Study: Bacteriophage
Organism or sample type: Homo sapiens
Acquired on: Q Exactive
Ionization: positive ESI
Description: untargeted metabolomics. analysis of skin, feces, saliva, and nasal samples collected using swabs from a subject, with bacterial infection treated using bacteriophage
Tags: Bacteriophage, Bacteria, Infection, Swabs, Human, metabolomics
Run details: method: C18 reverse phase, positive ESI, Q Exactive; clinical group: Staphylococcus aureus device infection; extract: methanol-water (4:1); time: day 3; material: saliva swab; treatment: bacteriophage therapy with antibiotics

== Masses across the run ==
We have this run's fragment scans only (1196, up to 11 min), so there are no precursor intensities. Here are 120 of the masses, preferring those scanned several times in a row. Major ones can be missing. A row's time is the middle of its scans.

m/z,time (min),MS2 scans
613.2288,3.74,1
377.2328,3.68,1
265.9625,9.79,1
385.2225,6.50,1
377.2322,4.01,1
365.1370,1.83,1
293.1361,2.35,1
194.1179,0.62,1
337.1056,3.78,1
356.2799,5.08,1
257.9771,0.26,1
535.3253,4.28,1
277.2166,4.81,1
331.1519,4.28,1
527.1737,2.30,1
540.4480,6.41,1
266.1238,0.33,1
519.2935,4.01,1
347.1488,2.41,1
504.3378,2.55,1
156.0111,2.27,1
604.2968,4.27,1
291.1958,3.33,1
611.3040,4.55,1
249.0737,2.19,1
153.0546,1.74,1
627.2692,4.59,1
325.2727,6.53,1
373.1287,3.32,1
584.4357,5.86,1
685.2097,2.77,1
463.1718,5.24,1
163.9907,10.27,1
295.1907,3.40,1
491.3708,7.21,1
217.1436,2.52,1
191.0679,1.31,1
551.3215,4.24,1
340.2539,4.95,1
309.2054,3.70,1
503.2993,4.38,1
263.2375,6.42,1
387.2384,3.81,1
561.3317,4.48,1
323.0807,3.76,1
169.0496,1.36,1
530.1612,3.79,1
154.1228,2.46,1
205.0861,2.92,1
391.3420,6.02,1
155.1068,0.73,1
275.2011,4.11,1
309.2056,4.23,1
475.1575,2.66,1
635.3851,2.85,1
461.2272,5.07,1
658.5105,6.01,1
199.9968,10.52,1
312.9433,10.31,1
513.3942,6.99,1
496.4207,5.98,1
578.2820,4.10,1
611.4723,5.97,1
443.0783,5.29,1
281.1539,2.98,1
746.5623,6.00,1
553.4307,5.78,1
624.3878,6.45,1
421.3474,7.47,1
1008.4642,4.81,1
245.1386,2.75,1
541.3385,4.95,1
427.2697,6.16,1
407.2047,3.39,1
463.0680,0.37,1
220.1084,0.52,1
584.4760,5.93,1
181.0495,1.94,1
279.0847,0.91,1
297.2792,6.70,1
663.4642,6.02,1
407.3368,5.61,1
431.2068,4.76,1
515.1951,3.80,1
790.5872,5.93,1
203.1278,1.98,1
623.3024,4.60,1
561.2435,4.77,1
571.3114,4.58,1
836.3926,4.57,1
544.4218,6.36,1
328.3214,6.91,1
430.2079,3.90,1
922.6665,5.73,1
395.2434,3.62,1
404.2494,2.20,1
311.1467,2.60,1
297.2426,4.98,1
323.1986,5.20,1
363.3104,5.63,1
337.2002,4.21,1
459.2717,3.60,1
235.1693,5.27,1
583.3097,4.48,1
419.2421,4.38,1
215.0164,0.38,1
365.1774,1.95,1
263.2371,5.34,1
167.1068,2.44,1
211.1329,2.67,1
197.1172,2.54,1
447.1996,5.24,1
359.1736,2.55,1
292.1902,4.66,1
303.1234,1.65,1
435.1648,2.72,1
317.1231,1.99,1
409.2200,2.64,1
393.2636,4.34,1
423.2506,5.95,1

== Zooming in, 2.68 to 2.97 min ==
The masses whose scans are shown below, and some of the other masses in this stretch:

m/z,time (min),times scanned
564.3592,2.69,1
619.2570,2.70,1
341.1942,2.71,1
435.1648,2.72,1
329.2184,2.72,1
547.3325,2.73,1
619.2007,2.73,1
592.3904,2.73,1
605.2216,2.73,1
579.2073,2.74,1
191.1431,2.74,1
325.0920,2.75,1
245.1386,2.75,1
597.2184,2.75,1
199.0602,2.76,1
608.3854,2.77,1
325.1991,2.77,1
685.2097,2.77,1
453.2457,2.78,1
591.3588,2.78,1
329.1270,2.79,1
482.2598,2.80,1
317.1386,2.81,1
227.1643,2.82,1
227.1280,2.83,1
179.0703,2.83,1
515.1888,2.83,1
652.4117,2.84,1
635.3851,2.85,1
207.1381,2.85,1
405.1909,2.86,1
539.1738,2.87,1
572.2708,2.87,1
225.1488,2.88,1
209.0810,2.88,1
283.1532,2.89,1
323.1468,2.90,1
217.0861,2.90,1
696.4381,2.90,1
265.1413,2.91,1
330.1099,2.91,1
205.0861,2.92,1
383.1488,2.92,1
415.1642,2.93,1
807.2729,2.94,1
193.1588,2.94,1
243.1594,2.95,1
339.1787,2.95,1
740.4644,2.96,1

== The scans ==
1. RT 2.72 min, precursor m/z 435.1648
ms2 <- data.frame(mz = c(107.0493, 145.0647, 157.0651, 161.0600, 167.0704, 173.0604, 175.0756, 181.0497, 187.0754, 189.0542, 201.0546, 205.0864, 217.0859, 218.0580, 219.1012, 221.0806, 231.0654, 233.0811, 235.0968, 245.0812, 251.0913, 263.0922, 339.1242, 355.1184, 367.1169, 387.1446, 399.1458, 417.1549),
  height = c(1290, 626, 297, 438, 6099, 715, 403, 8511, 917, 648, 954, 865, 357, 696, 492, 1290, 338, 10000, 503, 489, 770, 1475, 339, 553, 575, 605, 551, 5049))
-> Ion C22H27O9+, likely [M+H]+ of C22H26O9; structure open. Confidence 1.00. Class: Furanoid lignans.
Chance of each structure for C22H26O9 [M+H]+:
- Ciwujiatone, COc1cc(C(=O)C2COC(c3cc(OC)c(O)c(OC)c3)C2CO)cc(OC)c1O (0.45)
- COc1cc(C2OCC3C2COC3(O)c2cc(OC)c(O)c(OC)c2)cc(OC)c1O (in silico) (0.03)
- other (0.52)

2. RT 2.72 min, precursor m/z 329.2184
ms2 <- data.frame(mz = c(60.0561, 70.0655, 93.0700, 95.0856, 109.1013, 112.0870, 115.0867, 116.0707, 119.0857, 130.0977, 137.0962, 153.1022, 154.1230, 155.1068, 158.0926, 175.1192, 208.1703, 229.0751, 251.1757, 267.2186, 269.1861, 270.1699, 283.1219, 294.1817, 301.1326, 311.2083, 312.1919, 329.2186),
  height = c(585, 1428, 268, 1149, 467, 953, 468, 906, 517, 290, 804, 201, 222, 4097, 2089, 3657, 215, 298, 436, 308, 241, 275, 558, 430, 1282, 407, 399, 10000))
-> Fragments: 175.1192 C6H15N4O2+, 155.1068 C9H15O2+. Level 3: related to the [M+H]+ ion of a known compound, CCCC=CC(=O)NC(CCCNC(=N)N)C(=O)O, with +C3H6O (+58.0419 Da). That gives C15H28N4O4 ([M+H]+). The scaffold is a hypothesis.

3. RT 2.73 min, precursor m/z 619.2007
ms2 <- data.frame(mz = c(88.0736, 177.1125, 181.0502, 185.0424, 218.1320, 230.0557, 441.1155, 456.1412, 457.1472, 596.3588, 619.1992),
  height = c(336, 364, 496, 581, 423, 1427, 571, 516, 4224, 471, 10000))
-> Ion C28H36NaO14+, likely [M+Na]+ of C28H36O14; structure open. Confidence 0.95.
Chance of each structure for C28H36O14 [M+Na]+:
- COc1cc(C(=O)C2COC(c3cc(OC)c(OC4OC(CO)C(O)C(O)C4O)c(OC)c3)C2CO)cc(OC)c1O (0.16)
- COc1cc(C=CCO)cc(OC)c1OC(CO)C(=O)c1cc(OC)c(OC2OC(CO)C(O)C(O)C2O)c(OC)c1 (in silico) (0.06)
- other (0.78)

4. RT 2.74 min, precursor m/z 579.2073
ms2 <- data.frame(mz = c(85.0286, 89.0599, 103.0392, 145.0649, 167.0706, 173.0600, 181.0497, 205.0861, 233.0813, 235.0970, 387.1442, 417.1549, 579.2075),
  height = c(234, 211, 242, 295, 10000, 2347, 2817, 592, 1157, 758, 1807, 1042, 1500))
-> Composition C28H35O13+; not identified further. Confidence 1.00.

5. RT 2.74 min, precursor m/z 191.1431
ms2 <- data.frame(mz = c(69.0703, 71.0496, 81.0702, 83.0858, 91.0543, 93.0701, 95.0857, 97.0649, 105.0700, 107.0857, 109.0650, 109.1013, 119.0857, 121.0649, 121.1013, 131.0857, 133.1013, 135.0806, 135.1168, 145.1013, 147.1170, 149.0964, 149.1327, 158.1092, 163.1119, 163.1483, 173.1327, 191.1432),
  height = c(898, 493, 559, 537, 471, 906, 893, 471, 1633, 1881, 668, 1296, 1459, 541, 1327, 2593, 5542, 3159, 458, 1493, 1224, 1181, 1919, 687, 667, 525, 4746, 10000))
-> Fragments: 173.1327 C13H17+, 133.1013 C10H13+. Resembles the [M+H]+ spectrum of b-Caryophyllene oxide (C=C1CCC2OC2(C)CCC2C1CC2(C)C, m/z 221.1900); the precursor differs by -C2H6. Likely C13H18O, observed as [M+H]+. Treat the relationship as a lead only.

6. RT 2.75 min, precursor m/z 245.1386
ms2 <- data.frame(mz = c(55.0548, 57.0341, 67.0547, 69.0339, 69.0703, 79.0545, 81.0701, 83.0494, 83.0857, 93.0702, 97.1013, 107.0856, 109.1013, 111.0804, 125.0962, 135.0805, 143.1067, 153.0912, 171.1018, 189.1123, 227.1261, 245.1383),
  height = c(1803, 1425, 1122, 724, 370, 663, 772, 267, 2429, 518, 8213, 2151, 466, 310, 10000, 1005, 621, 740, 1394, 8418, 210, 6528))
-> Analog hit: Diethyl 2-methyl-3-oxosuccinate | CCOC(=O)C(=O)C(C)C(=O)OCC | [M+H]+ | delta +42.0470 | +C3H6. So [M+H]+ of C12H20O5. The scaffold is a hypothesis.

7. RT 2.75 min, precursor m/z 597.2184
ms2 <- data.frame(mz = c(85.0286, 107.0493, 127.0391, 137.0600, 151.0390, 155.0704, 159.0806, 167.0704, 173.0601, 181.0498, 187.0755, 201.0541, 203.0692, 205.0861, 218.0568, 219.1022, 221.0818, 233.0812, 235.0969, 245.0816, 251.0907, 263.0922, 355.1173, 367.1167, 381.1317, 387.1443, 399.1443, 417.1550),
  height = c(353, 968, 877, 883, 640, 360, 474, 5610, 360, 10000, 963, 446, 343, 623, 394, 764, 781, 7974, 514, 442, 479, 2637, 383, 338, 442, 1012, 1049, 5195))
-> Comes out with scan 3, and together they fit one molecule, C28H36O14, as [M+Na]+ there and [M+H]+ here. Mass differences fit C6H12O6 to 417.1550. Peaks explained: 233.0812 C13H13O4+, 181.0498 C9H9O4+. [M+H]+ of C28H36O14; a weak lead is COc1cc(C(=O)C2COC(c3cc(OC)c(OC4OC(CO)C(O)C(O)C4O)c(OC)c3)C2CO)cc(OC)c1O or something close to it. Confidence 0.51. Class: Lignan glycosides.

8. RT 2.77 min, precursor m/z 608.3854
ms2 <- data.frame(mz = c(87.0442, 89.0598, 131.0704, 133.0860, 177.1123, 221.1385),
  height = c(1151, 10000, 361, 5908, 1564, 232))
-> Peaks explained: 221.1385 C10H21O5+, 177.1123 C8H17O4+, 133.0860 C6H13O3+, 89.0598 C4H9O2+, 87.0442 C4H7O2+. [M+NH4]+ of C26H54O14. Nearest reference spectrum HO-PEG13-OH, OCCOCCOCCOCCOCCOCCOCCOCCOCCOCCOCCOCCOCCO; the fit is partial, so an isomer is as likely.

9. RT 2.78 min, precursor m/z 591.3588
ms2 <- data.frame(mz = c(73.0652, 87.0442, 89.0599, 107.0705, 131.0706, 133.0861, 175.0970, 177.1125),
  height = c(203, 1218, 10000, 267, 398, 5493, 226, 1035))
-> Elutes with scan 8, and together they fit one molecule, C26H54O14, as [M+NH4]+ there and [M+H]+ here. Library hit: HO-PEG13-OH; C26H54O14; [M+H]+; OCCOCCOCCOCCOCCOCCOCCOCCOCCOCCOCCOCCOCCO.

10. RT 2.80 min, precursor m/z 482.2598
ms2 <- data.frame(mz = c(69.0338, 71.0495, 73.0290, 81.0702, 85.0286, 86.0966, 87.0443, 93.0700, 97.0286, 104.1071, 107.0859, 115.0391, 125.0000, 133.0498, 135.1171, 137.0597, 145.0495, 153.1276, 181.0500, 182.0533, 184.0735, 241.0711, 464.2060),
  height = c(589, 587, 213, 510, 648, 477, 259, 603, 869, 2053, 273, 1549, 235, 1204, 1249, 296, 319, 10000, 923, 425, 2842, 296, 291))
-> Composition C21H40NO11+; not identified further. Confidence 0.99.

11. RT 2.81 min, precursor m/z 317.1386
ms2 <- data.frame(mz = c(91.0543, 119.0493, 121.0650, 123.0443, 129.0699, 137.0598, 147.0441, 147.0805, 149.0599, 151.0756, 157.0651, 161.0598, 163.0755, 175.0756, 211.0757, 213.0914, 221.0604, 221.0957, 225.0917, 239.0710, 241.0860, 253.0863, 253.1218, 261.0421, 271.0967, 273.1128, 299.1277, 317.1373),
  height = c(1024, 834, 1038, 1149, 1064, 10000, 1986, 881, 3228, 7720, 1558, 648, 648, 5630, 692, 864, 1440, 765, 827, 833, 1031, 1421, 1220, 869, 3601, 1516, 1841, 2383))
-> Peaks explained: 151.0756 C9H11O2+, 137.0598 C8H9O2+. Composition C18H21O5+; not identified further. Confidence 1.00.

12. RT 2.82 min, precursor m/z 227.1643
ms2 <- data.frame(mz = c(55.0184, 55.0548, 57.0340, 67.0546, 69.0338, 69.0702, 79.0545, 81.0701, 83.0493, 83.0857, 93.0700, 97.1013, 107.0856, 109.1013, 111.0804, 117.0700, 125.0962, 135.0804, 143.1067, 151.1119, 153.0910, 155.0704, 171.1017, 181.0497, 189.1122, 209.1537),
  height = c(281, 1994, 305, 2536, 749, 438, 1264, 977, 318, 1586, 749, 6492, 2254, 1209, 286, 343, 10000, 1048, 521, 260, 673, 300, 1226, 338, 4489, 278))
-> Composition C13H23O3+; not identified further. Confidence 1.00.

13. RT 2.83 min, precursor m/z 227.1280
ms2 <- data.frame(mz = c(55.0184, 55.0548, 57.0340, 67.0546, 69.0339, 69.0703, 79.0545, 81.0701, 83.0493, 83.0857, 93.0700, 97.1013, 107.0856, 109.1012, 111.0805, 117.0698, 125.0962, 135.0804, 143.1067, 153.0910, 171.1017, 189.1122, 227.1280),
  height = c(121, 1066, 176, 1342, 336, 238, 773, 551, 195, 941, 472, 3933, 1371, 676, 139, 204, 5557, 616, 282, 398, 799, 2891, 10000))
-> Composition C12H19O4+; not identified further. Possibly formed in the source. Confidence 1.00.

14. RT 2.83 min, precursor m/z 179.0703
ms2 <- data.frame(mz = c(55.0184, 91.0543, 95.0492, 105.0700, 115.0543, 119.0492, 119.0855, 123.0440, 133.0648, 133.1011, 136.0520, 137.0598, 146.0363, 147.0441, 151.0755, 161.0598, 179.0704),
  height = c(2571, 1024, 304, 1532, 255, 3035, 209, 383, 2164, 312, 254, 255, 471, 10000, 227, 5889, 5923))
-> Fragments: 161.0598 C10H9O2+, 147.0441 C9H7O2+, 133.0648 C9H9O+, 119.0492 C8H7O+, 105.0700 C8H9+, 55.0184 C3H3O+. Neutral formula C10H10O3 ([M+H]+); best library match Coniferyl aldehyde, SMILES COc1cc(C=CC=O)ccc1O.

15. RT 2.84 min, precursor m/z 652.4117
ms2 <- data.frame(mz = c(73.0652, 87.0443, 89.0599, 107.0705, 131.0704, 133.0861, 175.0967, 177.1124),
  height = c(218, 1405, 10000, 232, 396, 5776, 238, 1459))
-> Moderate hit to HO-PEG14-OH, OCCOCCOCCOCCOCCOCCOCCOCCOCCOCCOCCOCCOCCOCCO; C28H58O15 as [M+NH4]+. The formula is firmer than the structure.

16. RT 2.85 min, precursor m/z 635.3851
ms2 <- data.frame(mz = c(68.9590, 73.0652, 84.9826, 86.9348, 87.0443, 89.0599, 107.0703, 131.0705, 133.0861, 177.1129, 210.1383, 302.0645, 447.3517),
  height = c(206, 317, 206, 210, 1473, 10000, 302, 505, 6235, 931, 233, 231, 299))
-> Elutes with scan 15, and together they fit one molecule, C28H58O15, as [M+NH4]+ there and [M+H]+ here. Assigned ions: 177.1129 C8H17O4+, 133.0861 C6H13O3+, 89.0599 C4H9O2+, 87.0443 C4H7O2+. Likely HO-PEG14-OH, OCCOCCOCCOCCOCCOCCOCCOCCOCCOCCOCCOCCOCCOCCO (C28H58O15, [M+H]+). Confidence 0.83. Class: Organooxygen compounds.
Chance of each structure for C28H58O15 [M+H]+:
- HO-PEG14-OH, OCCOCCOCCOCCOCCOCCOCCOCCOCCOCCOCCOCCOCCOCCO (0.83)
- other (0.17)

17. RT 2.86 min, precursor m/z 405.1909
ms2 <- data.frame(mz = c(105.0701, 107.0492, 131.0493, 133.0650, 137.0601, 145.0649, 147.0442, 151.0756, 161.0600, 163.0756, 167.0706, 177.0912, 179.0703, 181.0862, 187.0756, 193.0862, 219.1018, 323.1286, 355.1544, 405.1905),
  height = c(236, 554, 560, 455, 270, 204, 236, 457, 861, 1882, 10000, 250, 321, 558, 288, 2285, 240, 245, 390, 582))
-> Composition C22H29O7+; not identified further. Confidence 1.00.

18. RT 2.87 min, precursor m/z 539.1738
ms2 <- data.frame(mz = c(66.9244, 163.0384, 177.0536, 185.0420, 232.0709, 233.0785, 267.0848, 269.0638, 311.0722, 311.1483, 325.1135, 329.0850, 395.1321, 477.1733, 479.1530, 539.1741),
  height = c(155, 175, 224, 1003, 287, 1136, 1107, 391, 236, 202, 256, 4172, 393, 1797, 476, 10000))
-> Assigned product ions: 477.1733 C22H30NaO10+, 329.0850 C12H18NaO9+, 233.0785 C11H14NaO4+. Ion C23H32NaO13+, likely [M+Na]+ of C23H32O13; structure open. Confidence 1.00. Class: Saccharolipids.
Chance of each structure for C23H32O13 [M+Na]+:
- COc1cc(C=CCO)cc(OC)c1OC1OC(COC(=O)CC(C)(O)CC(=O)O)C(O)C(O)C1O (0.44)
- COC(=O)CCc1ccc(OC)cc1OC1OC(COC(=O)CC(C)(O)CC(=O)O)C(O)C(O)C1O (0.05)
- other (0.51)

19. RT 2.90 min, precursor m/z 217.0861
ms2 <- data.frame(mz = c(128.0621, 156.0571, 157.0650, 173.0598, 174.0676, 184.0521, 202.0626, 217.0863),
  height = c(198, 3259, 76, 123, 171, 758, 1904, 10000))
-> Composition C13H13O3+; not identified further. Confidence 1.00.

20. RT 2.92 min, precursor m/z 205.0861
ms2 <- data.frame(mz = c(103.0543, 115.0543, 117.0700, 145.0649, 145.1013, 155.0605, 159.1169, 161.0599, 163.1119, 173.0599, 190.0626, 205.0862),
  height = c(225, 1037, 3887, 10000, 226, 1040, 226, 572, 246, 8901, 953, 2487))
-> Fragment formulas: 173.0599 C11H9O2+, 145.0649 C10H9O+, 117.0700 C9H9+, 115.0543 C9H7+. Composition C12H13O3+; not identified further. Confidence 1.00.

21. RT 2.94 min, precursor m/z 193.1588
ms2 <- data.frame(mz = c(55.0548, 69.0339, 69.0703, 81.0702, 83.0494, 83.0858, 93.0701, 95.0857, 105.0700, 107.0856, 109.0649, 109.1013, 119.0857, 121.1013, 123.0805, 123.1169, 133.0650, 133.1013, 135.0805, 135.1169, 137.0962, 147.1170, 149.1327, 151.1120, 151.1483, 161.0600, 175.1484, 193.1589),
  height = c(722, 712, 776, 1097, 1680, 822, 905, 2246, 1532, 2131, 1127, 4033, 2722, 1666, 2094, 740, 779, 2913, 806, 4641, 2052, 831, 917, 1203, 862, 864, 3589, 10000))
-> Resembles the [M+H-2H2O]+ spectrum of 12-Hydroxy lauric acid (O=C(O)CCCCCCCCCCCO, m/z 181.1587); the precursor differs by +C. That gives C13H21O+. The formula is firmer than the structure.

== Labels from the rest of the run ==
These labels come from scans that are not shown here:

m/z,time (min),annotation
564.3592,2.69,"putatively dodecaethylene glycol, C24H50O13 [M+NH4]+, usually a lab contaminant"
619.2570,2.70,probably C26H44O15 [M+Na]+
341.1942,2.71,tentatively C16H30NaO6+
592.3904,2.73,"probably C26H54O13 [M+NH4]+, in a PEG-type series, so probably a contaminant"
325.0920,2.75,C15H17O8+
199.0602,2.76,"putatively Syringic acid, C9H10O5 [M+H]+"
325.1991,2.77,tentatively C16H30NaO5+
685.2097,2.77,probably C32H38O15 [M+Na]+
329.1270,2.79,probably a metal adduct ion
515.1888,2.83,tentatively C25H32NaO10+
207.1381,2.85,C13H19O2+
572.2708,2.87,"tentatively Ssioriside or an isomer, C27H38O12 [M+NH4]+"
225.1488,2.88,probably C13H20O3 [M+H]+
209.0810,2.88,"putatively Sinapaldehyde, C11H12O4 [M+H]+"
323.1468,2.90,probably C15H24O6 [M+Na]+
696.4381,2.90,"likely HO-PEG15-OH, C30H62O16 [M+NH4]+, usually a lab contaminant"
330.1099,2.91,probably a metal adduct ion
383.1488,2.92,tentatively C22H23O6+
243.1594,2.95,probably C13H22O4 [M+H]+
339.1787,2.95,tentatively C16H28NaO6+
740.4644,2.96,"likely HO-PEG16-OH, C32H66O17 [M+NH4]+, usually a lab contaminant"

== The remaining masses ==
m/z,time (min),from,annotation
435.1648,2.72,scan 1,probably C22H26O9 [M+H]+
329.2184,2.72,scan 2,probably C15H28N4O4 [M+H]+
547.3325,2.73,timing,"probably [M+H]+ of the molecule that gives 564.3592 (putatively dodecaethylene glycol), usually a lab contaminant"
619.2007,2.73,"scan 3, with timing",probably [M+Na]+ of the molecule that gives 597.2184 (C28H36O14)
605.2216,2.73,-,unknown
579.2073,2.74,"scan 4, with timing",probably [M+H-H2O]+ of the molecule that gives 597.2184 (C28H36O14)
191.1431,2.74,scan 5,probably C13H18O [M+H]+
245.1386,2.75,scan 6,probably C12H20O5 [M+H]+
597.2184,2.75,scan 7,"tentatively COc1cc(C(=O)C2COC(c3cc(OC)c(OC4OC(CO)C(O)C(O)C4O)c(OC)c3)C2CO)cc(OC)c1O or an isomer, C28H36O14 [M+H]+"
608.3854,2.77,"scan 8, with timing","probably [M+NH4]+ of the molecule that gives 591.3588 (putatively HO-PEG13-OH), usually a lab contaminant"
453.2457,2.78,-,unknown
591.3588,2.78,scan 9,"putatively HO-PEG13-OH, C26H54O14 [M+H]+, usually a lab contaminant"
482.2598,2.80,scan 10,C21H40NO11+
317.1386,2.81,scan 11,C18H21O5+
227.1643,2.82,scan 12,C13H23O3+
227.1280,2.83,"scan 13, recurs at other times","C12H19O4+ (perhaps background, or a peak's tail)"
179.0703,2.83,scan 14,"putatively Coniferyl aldehyde, C10H10O3 [M+H]+"
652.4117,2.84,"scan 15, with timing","probably [M+NH4]+ of the molecule that gives 635.3851 (likely HO-PEG14-OH), usually a lab contaminant"
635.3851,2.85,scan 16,"likely HO-PEG14-OH, C28H58O15 [M+H]+, usually a lab contaminant"
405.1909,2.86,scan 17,C22H29O7+
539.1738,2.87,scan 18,probably C23H32O13 [M+Na]+
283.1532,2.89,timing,probably [M+H-H2O]+ of the molecule that gives 323.1468 (C15H24O6)
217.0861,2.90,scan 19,C13H13O3+
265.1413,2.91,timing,probably [M+Na]+ of the molecule that gives 243.1594 (C13H22O4)
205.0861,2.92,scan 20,C12H13O3+
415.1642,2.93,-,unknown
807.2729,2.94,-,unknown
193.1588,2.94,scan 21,C13H21O+

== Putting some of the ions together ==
- At 2.69 min, 2 masses probably come from one molecule, putatively dodecaethylene glycol (C24H50O13), usually a lab contaminant: 564.3592 [M+NH4]+ and 547.3325 [M+H]+.
- At 2.75 min, 3 masses probably come from one molecule, tentatively COc1cc(C(=O)C2COC(c3cc(OC)c(OC4OC(CO)C(O)C(O)C4O)c(OC)c3)C2CO)cc(OC)c1O or an isomer (C28H36O14): 597.2184 [M+H]+, 619.2007 [M+Na]+ and 579.2073 [M+H-H2O]+.
- At 2.78 min, 2 masses probably come from one molecule, putatively HO-PEG13-OH (C26H54O14), usually a lab contaminant: 591.3588 [M+H]+ and 608.3854 [M+NH4]+.
- At 2.85 min, 2 masses probably come from one molecule, likely HO-PEG14-OH (C28H58O15), usually a lab contaminant: 635.3851 [M+H]+ and 652.4117 [M+NH4]+.
- At 2.90 min, 2 masses probably come from one molecule, C15H24O6: 323.1468 [M+Na]+ and 283.1532 [M+H-H2O]+.
- At 2.95 min, 2 masses probably come from one molecule, C13H22O4: 243.1594 [M+H]+ and 265.1413 [M+Na]+.